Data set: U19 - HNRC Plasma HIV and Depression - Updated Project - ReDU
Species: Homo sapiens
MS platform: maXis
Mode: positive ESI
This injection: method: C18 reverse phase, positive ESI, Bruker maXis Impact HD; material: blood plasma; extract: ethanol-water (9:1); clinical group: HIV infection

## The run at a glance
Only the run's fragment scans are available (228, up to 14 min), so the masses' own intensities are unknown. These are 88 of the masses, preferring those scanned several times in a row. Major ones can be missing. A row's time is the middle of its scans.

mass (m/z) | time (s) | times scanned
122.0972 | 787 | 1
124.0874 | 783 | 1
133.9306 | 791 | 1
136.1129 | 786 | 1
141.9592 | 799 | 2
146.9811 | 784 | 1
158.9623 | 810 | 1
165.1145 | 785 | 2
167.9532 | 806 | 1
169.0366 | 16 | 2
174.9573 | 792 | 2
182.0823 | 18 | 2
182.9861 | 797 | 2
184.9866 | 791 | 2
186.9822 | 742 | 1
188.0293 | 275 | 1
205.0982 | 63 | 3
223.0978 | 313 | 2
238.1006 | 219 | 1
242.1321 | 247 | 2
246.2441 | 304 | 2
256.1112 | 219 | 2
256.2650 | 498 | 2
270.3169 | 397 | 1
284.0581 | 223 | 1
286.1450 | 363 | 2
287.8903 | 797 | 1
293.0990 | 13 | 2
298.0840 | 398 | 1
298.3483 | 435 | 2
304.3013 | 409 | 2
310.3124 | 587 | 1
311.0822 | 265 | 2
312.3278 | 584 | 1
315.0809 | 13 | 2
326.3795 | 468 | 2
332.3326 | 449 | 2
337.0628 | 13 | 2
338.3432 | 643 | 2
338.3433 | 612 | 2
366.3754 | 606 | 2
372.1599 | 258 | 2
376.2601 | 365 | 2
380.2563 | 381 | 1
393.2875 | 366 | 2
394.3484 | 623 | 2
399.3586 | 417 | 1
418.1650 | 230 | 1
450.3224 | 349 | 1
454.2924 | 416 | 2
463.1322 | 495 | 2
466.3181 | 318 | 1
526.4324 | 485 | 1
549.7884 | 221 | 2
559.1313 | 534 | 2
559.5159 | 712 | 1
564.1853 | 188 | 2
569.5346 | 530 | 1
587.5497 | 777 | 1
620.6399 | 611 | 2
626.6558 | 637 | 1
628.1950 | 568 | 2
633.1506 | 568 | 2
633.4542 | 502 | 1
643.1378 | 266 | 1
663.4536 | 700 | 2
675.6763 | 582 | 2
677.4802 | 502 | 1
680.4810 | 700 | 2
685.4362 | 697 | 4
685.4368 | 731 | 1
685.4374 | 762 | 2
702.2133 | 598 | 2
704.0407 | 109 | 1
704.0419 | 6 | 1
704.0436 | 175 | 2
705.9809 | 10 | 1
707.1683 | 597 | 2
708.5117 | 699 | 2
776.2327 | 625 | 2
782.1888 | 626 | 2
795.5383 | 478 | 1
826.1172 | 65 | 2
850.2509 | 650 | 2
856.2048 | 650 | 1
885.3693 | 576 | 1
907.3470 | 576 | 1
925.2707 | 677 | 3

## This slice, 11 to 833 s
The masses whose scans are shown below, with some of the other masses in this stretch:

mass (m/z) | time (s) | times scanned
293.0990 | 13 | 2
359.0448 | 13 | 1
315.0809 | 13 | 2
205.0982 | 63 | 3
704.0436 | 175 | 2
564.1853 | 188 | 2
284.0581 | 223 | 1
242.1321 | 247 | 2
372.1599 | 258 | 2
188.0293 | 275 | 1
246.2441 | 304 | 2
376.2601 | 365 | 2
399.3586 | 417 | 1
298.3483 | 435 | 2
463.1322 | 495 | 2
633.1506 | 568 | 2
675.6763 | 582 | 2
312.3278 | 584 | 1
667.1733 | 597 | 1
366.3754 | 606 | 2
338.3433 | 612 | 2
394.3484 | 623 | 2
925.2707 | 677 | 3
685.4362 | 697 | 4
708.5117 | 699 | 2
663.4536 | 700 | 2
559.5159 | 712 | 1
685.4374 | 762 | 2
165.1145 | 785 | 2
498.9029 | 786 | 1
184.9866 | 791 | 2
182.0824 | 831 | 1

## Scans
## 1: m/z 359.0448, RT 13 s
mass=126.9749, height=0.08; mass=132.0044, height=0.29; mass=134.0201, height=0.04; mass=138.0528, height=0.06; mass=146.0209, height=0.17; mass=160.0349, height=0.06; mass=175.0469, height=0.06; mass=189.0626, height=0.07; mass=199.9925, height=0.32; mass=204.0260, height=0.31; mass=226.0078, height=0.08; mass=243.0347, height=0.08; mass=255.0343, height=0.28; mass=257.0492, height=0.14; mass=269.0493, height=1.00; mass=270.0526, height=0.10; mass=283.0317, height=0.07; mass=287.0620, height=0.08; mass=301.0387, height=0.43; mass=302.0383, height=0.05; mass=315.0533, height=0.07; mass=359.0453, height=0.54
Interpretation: Best ion formula, uncertain: C10H8N8NaO6+. This ion alone may not settle the call.

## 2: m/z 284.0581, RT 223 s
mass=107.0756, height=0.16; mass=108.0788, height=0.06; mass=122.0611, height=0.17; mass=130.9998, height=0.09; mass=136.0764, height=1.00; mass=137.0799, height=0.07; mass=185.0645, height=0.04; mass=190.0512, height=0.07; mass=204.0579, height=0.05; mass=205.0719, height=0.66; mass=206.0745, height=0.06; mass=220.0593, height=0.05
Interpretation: Tentatively Cc1c(OCC(F)(F)F)ccnc1CS(C)(=O)=O (C10H12F3NO3S, [M+H]+). Likely class: Pyridines and derivatives.
Ranked candidates for C10H12F3NO3S [M+H]+: 0.55 Cc1c(OCC(F)(F)F)ccnc1CS(C)(=O)=O; 0.08 Cc1c(OCC(F)(F)F)ccnc1CS(=O)CO; 0.37 something else
Annotated peaks: m/z 185.0645 C9H13O2S+

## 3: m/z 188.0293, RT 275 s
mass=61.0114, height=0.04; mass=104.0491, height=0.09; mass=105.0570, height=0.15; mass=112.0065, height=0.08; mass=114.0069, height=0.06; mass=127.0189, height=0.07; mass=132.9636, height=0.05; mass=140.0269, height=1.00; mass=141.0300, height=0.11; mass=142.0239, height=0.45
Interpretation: Best ion formula, uncertain: C8H9ClNO2+. What was isolated is the M+2 isotope of that ion.

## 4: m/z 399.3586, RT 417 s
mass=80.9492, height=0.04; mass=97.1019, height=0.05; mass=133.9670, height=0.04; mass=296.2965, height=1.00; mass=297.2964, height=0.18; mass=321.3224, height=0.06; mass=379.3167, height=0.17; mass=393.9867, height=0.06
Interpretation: [M+H]+ of C23H46N2O3; probably pendecamaine, CCCCCCCCCCCCCCCC(=O)NCCC[N+](C)(C)CC(=O)[O-] or a near isomer. Likely class: Carboxylic acids and derivatives.
Annotated peaks: m/z 97.1019 C7H13+; m/z 296.2965 C19H38NO+

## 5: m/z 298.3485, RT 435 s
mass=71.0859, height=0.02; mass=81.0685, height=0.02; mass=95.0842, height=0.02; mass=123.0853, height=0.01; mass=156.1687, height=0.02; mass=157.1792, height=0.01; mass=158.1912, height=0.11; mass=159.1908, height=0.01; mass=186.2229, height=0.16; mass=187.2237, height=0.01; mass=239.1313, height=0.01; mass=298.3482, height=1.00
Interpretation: Composition C20H44N+; not identified further. A better scan would help confirm this.
Annotated peaks: m/z 71.0859 C5H11+; m/z 158.1912 C10H24N+; m/z 186.2229 C12H28N+; m/z 298.3482 precursor

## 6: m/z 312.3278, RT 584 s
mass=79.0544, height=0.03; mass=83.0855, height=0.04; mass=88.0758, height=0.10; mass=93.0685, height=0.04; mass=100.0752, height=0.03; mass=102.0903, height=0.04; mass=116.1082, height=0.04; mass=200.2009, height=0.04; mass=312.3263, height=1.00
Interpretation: C20H42NO+; most likely C20H41NO as [M+H]+. No structure assigned. Likely class: Fatty Acyls.
Ranked candidates for C20H41NO [M+H]+: 0.24 Icosanamide, CCCCCCCCCCCCCCCCCCCC(N)=O; 0.09 N-octyldodecanamide, CCCCCCCCCCCC(=O)NCCCCCCCC; 0.67 something else
Annotated peaks: m/z 79.0544 C6H7+; m/z 83.0855 C6H11+; m/z 88.0758 C4H10NO+; m/z 100.0752 C5H10NO+; m/z 116.1082 C6H14NO+; m/z 200.2009 C12H26NO+; m/z 312.3263 precursor

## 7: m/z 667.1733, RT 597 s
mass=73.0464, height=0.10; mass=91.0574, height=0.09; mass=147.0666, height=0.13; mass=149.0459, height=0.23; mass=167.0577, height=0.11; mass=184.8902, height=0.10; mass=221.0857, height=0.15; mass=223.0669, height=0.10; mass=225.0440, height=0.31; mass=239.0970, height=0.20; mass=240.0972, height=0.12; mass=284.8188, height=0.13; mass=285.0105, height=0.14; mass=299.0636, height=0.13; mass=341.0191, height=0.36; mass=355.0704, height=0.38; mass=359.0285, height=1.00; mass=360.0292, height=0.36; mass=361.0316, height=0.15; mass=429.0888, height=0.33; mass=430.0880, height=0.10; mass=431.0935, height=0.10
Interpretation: Reads as siloxane background ion.

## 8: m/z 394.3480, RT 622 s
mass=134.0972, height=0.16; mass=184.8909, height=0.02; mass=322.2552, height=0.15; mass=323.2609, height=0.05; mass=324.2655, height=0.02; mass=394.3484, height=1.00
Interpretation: Tentatively DODPA, CC(C)(C)CC(C)(C)c1ccc(Nc2ccc(C(C)(C)CC(C)(C)C)cc2)cc1 (C28H43N, [M+H]+).
Ranked candidates for C28H43N [M+H]+: 0.69 DODPA, CC(C)(C)CC(C)(C)c1ccc(Nc2ccc(C(C)(C)CC(C)(C)C)cc2)cc1; 0.31 something else
Annotated peaks: m/z 134.0972 C9H12N+; m/z 322.2552 C23H32N+; m/z 394.3484 precursor

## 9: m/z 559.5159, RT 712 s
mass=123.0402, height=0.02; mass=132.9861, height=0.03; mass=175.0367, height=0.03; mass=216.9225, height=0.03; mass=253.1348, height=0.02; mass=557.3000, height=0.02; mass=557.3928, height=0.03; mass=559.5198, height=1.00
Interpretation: Composition C34H68N2NaO2+; not identified further. This ion alone may not settle the call.

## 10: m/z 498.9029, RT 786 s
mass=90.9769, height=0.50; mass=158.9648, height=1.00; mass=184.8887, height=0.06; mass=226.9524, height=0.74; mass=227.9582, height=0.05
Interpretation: Reads as salt cluster ion.

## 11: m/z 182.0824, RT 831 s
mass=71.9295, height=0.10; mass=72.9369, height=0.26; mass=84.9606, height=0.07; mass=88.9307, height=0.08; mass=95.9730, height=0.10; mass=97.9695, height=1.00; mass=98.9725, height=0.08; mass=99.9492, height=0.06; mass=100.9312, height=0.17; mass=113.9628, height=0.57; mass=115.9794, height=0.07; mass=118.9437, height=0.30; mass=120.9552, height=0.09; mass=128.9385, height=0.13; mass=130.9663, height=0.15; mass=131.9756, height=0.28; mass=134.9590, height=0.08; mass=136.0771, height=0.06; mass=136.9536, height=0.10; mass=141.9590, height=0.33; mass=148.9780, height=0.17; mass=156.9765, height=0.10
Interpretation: Reads as inorganic or metal-containing ion.

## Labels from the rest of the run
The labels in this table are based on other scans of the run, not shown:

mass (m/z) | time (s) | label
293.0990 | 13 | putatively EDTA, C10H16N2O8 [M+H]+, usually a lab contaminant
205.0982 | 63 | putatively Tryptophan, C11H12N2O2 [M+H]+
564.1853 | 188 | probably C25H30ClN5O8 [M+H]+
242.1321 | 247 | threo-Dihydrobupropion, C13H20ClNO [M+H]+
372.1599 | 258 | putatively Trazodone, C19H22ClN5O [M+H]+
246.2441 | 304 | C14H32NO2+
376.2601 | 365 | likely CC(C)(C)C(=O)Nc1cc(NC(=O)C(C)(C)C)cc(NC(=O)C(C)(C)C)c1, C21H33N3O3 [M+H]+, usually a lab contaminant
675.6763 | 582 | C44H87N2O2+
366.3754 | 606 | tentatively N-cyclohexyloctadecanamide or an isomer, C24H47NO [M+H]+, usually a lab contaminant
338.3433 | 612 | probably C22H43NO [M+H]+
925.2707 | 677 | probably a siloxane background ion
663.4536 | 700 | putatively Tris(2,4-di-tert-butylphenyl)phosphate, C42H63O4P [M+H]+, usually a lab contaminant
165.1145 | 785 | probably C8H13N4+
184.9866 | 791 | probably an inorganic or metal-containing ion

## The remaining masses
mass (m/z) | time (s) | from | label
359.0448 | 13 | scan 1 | tentatively C10H8N8NaO6+
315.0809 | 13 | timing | probably [M+Na]+ of the molecule that gives 293.0990 (putatively EDTA), usually a lab contaminant
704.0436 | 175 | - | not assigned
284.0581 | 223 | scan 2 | tentatively Cc1c(OCC(F)(F)F)ccnc1CS(C)(=O)=O, C10H12F3NO3S [M+H]+
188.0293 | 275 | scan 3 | perhaps an isotope peak of C8H9ClNO2+
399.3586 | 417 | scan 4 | likely pendecamaine or an isomer, C23H46N2O3 [M+H]+, usually a lab contaminant
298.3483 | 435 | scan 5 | probably C20H44N+
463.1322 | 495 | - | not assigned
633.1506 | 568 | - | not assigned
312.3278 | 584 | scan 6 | probably C20H41NO [M+H]+
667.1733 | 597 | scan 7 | probably a siloxane background ion
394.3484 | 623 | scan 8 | tentatively DODPA, C28H43N [M+H]+, usually a lab contaminant
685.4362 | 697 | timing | probably [M+Na]+ of the molecule that gives 663.4536 (putatively Tris(2,4-di-tert-butylphenyl)phosphate), usually a lab contaminant
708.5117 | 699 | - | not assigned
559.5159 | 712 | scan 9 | probably C34H68N2NaO2+
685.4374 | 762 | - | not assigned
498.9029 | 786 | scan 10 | probably a salt cluster ion
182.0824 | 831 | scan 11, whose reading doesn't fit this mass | not assigned

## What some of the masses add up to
- At 13 s, 2 masses probably come from one molecule, putatively EDTA (C10H16N2O8), usually a lab contaminant: 293.0990 [M+H]+ and 315.0809 [M+Na]+.
- At 700 s, 2 masses probably come from one molecule, putatively Tris(2,4-di-tert-butylphenyl)phosphate (C42H63O4P), usually a lab contaminant: 663.4536 [M+H]+ and 685.4362 [M+Na]+.